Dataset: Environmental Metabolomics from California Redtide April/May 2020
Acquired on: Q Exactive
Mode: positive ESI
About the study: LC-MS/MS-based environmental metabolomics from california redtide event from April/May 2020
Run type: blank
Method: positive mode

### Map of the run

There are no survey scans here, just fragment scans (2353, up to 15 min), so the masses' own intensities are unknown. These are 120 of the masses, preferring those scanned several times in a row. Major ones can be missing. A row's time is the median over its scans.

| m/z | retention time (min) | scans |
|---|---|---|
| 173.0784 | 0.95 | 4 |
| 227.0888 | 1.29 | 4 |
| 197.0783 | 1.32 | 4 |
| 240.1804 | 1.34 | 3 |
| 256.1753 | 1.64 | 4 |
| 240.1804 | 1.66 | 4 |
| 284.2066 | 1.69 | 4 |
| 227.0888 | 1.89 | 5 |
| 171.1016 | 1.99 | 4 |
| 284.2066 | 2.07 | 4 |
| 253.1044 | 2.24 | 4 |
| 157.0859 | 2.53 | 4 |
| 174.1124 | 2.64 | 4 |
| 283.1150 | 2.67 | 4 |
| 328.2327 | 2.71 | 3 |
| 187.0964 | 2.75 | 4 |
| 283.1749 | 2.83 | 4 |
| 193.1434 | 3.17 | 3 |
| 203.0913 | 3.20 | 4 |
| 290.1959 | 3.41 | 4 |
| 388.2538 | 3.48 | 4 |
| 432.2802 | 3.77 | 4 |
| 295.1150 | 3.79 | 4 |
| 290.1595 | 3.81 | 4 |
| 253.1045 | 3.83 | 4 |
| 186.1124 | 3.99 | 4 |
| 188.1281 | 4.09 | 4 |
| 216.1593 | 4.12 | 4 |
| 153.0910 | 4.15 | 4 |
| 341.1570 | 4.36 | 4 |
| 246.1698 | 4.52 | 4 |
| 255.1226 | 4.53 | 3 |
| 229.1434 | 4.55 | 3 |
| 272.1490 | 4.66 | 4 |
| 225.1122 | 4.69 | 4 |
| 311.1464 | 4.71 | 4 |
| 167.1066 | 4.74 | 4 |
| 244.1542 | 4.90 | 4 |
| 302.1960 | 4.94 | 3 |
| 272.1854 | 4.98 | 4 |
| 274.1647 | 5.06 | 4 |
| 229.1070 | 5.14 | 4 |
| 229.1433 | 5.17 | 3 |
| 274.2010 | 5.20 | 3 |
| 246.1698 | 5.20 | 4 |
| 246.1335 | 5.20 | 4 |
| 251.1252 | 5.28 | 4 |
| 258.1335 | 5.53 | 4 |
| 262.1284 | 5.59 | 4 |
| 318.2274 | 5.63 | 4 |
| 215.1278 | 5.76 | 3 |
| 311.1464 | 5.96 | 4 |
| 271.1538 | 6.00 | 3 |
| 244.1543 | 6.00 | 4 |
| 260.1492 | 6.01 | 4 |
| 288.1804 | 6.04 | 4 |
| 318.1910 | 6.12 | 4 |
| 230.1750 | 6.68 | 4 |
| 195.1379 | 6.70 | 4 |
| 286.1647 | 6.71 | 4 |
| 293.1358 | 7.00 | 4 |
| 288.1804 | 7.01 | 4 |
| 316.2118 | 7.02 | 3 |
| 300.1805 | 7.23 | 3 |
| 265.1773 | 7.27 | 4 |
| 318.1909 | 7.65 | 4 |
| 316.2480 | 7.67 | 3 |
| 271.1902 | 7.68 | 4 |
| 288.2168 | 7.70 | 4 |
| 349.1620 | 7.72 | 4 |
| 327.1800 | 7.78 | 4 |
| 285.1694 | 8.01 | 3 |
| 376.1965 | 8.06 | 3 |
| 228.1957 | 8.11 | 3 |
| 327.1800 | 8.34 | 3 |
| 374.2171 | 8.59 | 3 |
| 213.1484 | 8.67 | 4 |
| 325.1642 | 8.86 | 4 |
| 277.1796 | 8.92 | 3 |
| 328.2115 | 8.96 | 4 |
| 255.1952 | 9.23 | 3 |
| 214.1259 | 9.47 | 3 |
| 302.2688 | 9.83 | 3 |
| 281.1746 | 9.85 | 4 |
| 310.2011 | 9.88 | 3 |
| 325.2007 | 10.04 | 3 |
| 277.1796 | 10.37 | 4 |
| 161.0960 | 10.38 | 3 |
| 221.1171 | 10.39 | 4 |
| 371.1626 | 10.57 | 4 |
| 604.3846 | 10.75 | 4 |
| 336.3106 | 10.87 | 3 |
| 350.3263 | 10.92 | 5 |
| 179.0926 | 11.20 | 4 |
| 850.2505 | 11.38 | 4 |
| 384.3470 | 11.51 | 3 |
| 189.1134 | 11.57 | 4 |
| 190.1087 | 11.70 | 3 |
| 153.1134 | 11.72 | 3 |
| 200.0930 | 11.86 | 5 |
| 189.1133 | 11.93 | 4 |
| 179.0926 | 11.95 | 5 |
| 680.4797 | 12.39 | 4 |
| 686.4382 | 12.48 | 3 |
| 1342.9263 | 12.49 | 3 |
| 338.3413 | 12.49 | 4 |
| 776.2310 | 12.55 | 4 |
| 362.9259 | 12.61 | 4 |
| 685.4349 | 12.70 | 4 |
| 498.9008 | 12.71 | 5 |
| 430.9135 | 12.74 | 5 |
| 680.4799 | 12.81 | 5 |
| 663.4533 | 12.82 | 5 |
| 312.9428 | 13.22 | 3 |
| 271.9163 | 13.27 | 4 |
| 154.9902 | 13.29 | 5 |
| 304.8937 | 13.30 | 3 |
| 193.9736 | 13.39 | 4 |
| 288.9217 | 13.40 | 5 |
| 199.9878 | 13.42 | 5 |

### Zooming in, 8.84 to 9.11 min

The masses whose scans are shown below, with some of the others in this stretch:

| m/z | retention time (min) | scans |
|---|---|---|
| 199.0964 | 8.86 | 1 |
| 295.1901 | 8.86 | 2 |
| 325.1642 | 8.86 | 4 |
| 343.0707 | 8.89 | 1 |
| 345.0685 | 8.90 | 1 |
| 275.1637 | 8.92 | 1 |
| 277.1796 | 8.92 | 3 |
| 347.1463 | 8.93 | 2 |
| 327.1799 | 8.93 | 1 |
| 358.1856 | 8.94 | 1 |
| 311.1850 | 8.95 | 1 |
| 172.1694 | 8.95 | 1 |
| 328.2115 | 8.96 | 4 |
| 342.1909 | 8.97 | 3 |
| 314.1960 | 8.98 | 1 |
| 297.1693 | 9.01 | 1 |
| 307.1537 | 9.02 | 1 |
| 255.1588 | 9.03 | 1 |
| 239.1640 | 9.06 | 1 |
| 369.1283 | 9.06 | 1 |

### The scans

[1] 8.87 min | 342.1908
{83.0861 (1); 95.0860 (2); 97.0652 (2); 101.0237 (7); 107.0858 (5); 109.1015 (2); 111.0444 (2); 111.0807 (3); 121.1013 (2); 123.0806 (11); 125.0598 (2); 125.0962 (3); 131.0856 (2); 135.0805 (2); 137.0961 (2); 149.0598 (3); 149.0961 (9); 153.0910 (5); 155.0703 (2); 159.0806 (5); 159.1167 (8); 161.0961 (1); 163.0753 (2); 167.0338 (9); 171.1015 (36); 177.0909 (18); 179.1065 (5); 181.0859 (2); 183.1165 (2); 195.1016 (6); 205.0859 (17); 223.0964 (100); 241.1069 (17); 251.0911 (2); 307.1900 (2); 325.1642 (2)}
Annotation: C17H28NO6+; most likely C17H24O6 as [M+NH4]+. No structure assigned. Confidence 0.90.
Fragment ions: 241.1069 C12H17O5+; 223.0964 C12H15O4+; 195.1016 C11H15O3+; 179.1065 C11H15O2+; 177.0909 C11H13O2+; 171.1015 C9H15O3+; 167.0338 C8H7O4+; 159.1167 C12H15+; 159.0806 C11H11O+; 153.0910 C9H13O2+; 149.0961 C10H13O+; 107.0858 C8H11+; 101.0237 C4H5O3+

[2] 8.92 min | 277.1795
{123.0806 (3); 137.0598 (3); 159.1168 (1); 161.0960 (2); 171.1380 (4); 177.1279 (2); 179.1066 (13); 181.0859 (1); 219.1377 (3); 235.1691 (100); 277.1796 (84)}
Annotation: The ion is C17H25O3+. Confidence 0.99.
Fragment ions: 277.1796 precursor; 235.1691 C15H23O2+ loss of C2H2O; 179.1066 C11H15O2+ loss of C6H10O; 171.1380 C10H19O2+

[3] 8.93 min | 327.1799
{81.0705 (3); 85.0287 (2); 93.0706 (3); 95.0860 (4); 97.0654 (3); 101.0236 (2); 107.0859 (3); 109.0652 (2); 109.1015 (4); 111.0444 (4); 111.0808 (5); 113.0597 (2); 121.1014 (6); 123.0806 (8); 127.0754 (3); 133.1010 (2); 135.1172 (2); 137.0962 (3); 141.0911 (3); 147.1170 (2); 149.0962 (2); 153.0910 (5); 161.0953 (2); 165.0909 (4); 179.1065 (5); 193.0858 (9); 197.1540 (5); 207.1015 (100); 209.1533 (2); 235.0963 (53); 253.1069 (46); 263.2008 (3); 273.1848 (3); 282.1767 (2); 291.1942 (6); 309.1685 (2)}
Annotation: C17H27O6+; most likely C17H26O6 as [M+H]+. No structure assigned. Confidence 0.86.
Fragment ions: 207.1015 C12H15O3+; 197.1540 C12H21O2+; 193.0858 C11H13O3+; 179.1065 C11H15O2+; 165.0909 C10H13O2+; 153.0910 C9H13O2+; 111.0808 C7H11O+; 95.0860 C7H11+

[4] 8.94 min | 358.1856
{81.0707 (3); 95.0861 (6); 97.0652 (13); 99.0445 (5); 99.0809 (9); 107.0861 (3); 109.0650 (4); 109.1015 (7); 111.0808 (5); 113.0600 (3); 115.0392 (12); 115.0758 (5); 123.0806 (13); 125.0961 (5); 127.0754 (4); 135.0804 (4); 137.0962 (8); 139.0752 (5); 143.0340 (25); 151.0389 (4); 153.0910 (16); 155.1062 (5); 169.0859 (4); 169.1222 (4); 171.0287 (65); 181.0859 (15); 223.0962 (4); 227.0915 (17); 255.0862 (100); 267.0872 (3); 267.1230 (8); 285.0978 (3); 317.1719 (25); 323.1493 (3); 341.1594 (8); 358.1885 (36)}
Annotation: C17H28NO7+; most likely C17H24O7 as [M+NH4]+. No structure assigned. Confidence 0.84.
Fragment ions: 358.1885 precursor; 341.1594 C17H25O7+ loss of NH3; 267.1230 C14H19O5+ loss of C3H9NO2; 255.0862 C12H15O6+; 227.0915 C11H15O5+; 181.0859 C10H13O3+; 171.0287 C7H7O5+; 169.0859 C9H13O3+; 155.1062 C9H15O2+; 153.0910 C9H13O2+; 143.0340 C6H7O4+; 139.0752 C8H11O2+; 135.0804 C9H11O+; 125.0961 C8H13O+; 115.0758 C6H11O2+; 115.0392 C5H7O3+; 111.0808 C7H11O+; 109.1015 C8H13+; 109.0650 C7H9O+; 99.0809 C6H11O+; 99.0445 C5H7O2+; 97.0652 C6H9O+; 95.0861 C7H11+

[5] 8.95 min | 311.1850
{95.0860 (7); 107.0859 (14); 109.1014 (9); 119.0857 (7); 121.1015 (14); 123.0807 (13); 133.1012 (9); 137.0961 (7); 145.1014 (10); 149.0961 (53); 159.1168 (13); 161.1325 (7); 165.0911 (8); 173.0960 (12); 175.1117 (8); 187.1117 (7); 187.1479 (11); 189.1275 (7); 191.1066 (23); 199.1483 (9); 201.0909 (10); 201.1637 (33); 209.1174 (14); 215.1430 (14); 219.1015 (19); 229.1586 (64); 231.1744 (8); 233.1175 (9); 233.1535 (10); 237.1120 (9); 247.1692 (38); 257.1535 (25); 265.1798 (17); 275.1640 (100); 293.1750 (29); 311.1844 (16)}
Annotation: The ion is C17H27O5+. Confidence 1.00.
Fragment ions: 311.1844 precursor; 293.1750 C17H25O4+ loss of H2O; 275.1640 C17H23O3+ loss of 2 H2O; 265.1798 C16H25O3+ loss of CH2O2; 257.1535 C17H21O2+ loss of 3 H2O; 247.1692 C16H23O2+ loss of CH2O2 + H2O; 237.1120 C13H17O4+ loss of C4H10O; 233.1535 C15H21O2+ loss of C2H6O3; 233.1175 C14H17O3+; 231.1744 C16H23O+ loss of CH4O4; 229.1586 C16H21O+; 215.1430 C15H19O+; 209.1174 C12H17O3+; 201.1637 C15H21+; 199.1483 C15H19+; 191.1066 C12H15O2+; 189.1275 C13H17O+; 187.1479 C14H19+; 175.1117 C12H15O+; 165.0911 C10H13O2+; 161.1325 C12H17+; 159.1168 C12H15+; 149.0961 C10H13O+; 145.1014 C11H13+; 133.1012 C10H13+; 119.0857 C9H11+; 109.1014 C8H13+; 107.0859 C8H11+; 95.0860 C7H11+

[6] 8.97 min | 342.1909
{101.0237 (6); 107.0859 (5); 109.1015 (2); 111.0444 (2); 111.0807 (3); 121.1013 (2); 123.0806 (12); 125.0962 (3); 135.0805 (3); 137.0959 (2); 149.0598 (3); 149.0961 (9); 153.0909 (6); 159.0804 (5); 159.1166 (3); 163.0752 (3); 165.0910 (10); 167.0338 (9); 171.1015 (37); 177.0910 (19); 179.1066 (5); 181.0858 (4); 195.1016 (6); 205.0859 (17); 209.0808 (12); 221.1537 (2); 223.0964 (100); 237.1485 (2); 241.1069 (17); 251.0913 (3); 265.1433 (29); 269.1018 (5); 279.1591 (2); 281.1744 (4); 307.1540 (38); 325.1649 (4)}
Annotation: C17H28NO6+; most likely C17H24O6 as [M+NH4]+. No structure assigned. Confidence 0.95.
Fragment ions: 307.1540 C17H23O5+ loss of H2O + NH3; 269.1018 C13H17O6+ loss of C4H11N; 241.1069 C12H17O5+; 223.0964 C12H15O4+; 209.0808 C11H13O4+; 195.1016 C11H15O3+; 179.1066 C11H15O2+; 177.0910 C11H13O2+; 171.1015 C9H15O3+; 167.0338 C8H7O4+; 165.0910 C10H13O2+; 159.0804 C11H11O+; 153.0909 C9H13O2+; 149.0961 C10H13O+; 107.0859 C8H11+; 101.0237 C4H5O3+

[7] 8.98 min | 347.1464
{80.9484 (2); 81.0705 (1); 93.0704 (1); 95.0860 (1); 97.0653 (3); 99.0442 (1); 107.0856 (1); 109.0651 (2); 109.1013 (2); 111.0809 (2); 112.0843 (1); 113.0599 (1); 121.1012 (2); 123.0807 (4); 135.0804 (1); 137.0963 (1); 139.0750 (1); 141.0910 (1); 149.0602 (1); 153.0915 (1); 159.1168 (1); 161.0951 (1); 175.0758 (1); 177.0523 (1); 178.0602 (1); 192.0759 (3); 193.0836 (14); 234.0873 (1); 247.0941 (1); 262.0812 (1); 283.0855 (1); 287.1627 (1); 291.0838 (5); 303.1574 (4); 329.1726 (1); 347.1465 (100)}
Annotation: C17H24NaO6+; most likely C17H24O6 as [M+Na]+. No structure assigned. Confidence 0.90.
Fragment ions: 347.1465 precursor; 303.1574 C16H24NaO4+ loss of CO2; 291.0838 C13H16NaO6+ loss of C4H8; 262.0812 C12H15NaO5+•; 247.0941 C12H16NaO4+; 234.0873 C11H15NaO4+•; 193.0836 C9H14NaO3+; 177.0523 C8H10NaO3+; 175.0758 C11H11O2+; 161.0951 C9H14NaO+; 159.1168 C12H15+; 153.0915 C9H13O2+; 149.0602 C9H9O2+; 141.0910 C8H13O2+; 139.0750 C8H11O2+; 135.0804 C9H11O+; 113.0599 C6H9O2+; 111.0809 C7H11O+; 109.1013 C8H13+; 109.0651 C7H9O+; 107.0856 C8H11+; 99.0442 C5H7O2+; 97.0653 C6H9O+; 95.0860 C7H11+; 93.0704 C7H9+; 81.0705 C6H9+

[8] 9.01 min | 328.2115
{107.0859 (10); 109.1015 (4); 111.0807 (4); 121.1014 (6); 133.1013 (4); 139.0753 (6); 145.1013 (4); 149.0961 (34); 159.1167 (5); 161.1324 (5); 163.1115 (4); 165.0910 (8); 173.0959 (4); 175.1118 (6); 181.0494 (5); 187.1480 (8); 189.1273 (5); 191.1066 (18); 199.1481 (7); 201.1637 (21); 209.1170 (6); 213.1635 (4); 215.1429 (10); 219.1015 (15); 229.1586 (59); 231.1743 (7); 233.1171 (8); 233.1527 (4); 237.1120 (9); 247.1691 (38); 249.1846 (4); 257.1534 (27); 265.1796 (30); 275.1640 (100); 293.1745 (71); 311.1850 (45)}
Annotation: C17H30NO5+; most likely C17H26O5 as [M+NH4]+. No structure assigned.

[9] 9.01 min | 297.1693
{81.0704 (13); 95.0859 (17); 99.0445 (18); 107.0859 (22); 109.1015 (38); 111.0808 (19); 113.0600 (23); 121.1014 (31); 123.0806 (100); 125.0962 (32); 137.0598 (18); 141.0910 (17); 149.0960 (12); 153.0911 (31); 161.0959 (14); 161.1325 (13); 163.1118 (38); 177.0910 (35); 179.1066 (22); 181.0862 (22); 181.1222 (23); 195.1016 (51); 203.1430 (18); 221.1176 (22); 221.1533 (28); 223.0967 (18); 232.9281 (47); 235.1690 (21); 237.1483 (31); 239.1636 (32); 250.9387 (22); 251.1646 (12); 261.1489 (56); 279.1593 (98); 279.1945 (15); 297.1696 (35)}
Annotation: The ion is C16H25O5+. Confidence 0.99.
Fragment ions: 297.1696 precursor; 279.1593 C16H23O4+ loss of H2O; 261.1489 C16H21O3+ loss of 2 H2O; 251.1646 C15H23O3+ loss of CH2O2; 223.0967 C12H15O4+ loss of C4H10O; 221.1533 C14H21O2+ loss of C2H4O3; 221.1176 C13H17O3+ loss of C3H8O2; 203.1430 C14H19O+ loss of C2H6O4; 195.1016 C11H15O3+; 181.1222 C11H17O2+; 181.0862 C10H13O3+; 179.1066 C11H15O2+; 177.0910 C11H13O2+; 163.1118 C11H15O+; 161.1325 C12H17+; 161.0959 C11H13O+; 153.0911 C9H13O2+; 149.0960 C10H13O+; 141.0910 C8H13O2+; 137.0598 C8H9O2+; 125.0962 C8H13O+; 113.0600 C6H9O2+; 111.0808 C7H11O+; 109.1015 C8H13+; 107.0859 C8H11+; 99.0445 C5H7O2+; 95.0859 C7H11+; 81.0704 C6H9+

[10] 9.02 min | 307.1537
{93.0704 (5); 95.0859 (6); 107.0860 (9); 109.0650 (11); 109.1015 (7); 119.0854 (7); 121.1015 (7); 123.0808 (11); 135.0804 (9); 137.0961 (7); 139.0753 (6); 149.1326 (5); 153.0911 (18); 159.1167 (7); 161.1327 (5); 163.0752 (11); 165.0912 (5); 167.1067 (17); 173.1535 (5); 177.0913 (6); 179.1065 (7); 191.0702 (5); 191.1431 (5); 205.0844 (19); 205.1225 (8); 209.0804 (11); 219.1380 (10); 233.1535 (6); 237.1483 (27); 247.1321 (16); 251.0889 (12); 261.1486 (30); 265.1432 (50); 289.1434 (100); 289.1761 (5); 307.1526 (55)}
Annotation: Mass differences fit H2O to 289.1434, C2H2O to 265.1432, CH2O2 to 261.1486. Small ions: 161.1327 C12H17+, 149.1326 C11H17+, 119.0854 C9H11+, 109.1015 C8H13+, 109.0650 C7H9O+, 107.0860 C8H11+, 95.0859 C7H11+, 93.0704 C7H9+.

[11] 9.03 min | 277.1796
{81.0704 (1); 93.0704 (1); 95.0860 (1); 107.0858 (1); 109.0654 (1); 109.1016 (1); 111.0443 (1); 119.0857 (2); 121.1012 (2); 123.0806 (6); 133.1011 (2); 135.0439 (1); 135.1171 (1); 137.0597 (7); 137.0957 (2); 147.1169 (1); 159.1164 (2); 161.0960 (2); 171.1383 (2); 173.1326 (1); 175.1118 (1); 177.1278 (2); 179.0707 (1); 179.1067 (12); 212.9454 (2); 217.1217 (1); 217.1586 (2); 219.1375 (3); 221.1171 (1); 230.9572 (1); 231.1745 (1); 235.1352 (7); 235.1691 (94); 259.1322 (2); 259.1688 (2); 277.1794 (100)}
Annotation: The ion is C17H25O3+. Confidence 0.99.
Fragment ions: 277.1794 precursor; 235.1691 C15H23O2+ loss of C2H2O; 179.1067 C11H15O2+ loss of C6H10O; 137.0597 C8H9O2+

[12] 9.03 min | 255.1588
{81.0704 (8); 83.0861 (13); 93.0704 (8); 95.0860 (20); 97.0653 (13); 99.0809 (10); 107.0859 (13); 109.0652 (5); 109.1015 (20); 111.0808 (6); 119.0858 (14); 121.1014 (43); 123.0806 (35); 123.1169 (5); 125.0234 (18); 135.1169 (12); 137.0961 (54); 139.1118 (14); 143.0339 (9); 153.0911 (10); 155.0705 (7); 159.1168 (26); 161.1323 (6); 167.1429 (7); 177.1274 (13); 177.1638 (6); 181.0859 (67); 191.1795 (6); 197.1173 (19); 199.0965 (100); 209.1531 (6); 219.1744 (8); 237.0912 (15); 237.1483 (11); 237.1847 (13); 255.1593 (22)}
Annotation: The ion is C14H23O4+. This scan alone may not settle the call. Confidence 0.97.
Fragment ions: 255.1593 precursor; 237.1483 C14H21O3+ loss of H2O; 199.0965 C10H15O4+ loss of C4H8; 197.1173 C11H17O3+ loss of C3H6O; 181.0859 C10H13O3+ loss of C4H10O; 177.1638 C13H21+ loss of CH2O4; 177.1274 C12H17O+ loss of C2H6O3; 167.1429 C11H19O+ loss of C3H4O3; 161.1323 C12H17+ loss of C2H6O4; 159.1168 C12H15+; 155.0705 C8H11O3+; 153.0911 C9H13O2+; 143.0339 C6H7O4+; 139.1118 C9H15O+; 135.1169 C10H15+; 125.0234 C6H5O3+; 123.1169 C9H15+; 119.0858 C9H11+; 111.0808 C7H11O+; 109.1015 C8H13+; 109.0652 C7H9O+; 107.0859 C8H11+; 99.0809 C6H11O+; 97.0653 C6H9O+; 95.0860 C7H11+; 93.0704 C7H9+; 83.0861 C6H11+; 81.0704 C6H9+

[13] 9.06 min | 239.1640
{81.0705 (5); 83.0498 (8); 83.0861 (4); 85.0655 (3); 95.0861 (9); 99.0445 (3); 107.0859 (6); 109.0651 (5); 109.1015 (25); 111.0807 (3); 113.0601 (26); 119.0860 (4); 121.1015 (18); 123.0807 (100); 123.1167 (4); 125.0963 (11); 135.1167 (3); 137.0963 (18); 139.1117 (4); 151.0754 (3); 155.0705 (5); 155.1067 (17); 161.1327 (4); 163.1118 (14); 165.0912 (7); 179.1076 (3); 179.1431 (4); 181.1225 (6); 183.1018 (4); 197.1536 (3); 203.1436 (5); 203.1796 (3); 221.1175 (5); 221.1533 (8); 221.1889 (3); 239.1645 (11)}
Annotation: The ion is C14H23O3+. Confidence 1.00.
Fragment ions: 239.1645 precursor; 203.1436 C14H19O+ loss of 2 H2O; 183.1018 C10H15O3+ loss of C4H8; 181.1225 C11H17O2+ loss of C3H6O; 165.0912 C10H13O2+ loss of C4H10O; 163.1118 C11H15O+ loss of C3H8O2; 161.1327 C12H17+ loss of C2H6O3; 155.1067 C9H15O2+ loss of C5H8O; 155.0705 C8H11O3+ loss of C6H12; 125.0963 C8H13O+; 123.1167 C9H15+; 119.0860 C9H11+; 113.0601 C6H9O2+; 109.1015 C8H13+; 109.0651 C7H9O+; 107.0859 C8H11+; 95.0861 C7H11+; 83.0498 C5H7O+; 81.0705 C6H9+

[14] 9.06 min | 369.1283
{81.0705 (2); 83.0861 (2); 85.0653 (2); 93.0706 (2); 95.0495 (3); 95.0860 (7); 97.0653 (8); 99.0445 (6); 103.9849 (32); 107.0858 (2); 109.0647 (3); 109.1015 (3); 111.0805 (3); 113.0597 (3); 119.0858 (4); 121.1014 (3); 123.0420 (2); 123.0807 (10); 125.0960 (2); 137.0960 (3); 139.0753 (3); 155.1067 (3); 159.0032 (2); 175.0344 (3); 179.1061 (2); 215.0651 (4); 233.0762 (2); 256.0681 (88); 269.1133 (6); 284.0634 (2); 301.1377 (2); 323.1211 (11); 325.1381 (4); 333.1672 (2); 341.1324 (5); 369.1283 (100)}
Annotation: Small ions: 99.0445 C5H7O2+, 97.0653 C6H9O+, 95.0860 C7H11+.

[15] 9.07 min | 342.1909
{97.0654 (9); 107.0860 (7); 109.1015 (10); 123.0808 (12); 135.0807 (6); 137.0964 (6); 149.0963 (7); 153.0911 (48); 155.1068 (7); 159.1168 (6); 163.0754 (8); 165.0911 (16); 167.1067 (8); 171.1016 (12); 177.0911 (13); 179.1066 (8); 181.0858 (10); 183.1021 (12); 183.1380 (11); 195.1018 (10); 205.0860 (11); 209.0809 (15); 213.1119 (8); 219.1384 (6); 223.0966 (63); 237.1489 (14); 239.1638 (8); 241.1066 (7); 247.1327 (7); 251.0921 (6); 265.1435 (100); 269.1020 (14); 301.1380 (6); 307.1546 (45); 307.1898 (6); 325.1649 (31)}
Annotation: C17H28NO6+; most likely C17H24O6 as [M+NH4]+. No structure assigned. Confidence 0.97.
Fragment ions: 325.1649 C17H25O6+ loss of NH3; 307.1546 C17H23O5+ loss of H2O + NH3; 269.1020 C13H17O6+ loss of C4H11N; 265.1435 C15H21O4+ loss of C2H7NO2; 237.1489 C14H21O3+; 223.0966 C12H15O4+; 219.1384 C14H19O2+; 213.1119 C11H17O4+; 209.0809 C11H13O4+; 195.1018 C11H15O3+; 183.1380 C11H19O2+; 183.1021 C10H15O3+; 181.0858 C10H13O3+; 179.1066 C11H15O2+; 177.0911 C11H13O2+; 171.1016 C9H15O3+; 167.1067 C10H15O2+; 165.0911 C10H13O2+; 163.0754 C10H11O2+; 159.1168 C12H15+; 155.1068 C9H15O2+; 153.0911 C9H13O2+; 149.0963 C10H13O+; 135.0807 C9H11O+; 109.1015 C8H13+; 107.0860 C8H11+; 97.0654 C6H9O+

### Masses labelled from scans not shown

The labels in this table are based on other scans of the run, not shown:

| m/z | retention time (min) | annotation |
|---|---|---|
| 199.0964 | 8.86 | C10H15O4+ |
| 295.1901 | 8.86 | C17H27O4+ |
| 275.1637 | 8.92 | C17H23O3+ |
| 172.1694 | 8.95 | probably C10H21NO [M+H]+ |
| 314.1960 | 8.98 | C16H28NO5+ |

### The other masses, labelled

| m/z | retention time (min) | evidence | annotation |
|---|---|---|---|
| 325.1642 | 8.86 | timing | probably [M+H]+ of the molecule that gives 347.1463 (C17H24O6) |
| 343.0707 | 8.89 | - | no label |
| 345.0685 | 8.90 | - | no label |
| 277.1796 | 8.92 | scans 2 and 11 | C17H25O3+ |
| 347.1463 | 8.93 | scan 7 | probably C17H24O6 [M+Na]+ |
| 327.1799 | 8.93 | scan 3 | probably C17H26O6 [M+H]+ |
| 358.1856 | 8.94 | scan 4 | probably C17H24O7 [M+NH4]+ |
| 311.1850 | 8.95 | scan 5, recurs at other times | C17H27O5+ (perhaps background, or a peak's tail) |
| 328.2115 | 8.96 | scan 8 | probably C17H26O5 [M+NH4]+ |
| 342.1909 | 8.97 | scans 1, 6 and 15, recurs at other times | probably C17H24O6 [M+NH4]+ (perhaps background, or a peak's tail) |
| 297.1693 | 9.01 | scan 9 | C16H25O5+ |
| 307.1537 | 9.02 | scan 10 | no label |
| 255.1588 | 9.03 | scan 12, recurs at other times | probably C14H23O4+ (perhaps background, or a peak's tail) |
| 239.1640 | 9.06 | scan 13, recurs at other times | C14H23O3+ (perhaps background, or a peak's tail) |
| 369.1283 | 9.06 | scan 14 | no label |

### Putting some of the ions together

- At 8.93 min, 2 masses probably come from one molecule, C17H24O6: 347.1463 [M+Na]+ and 325.1642 [M+H]+.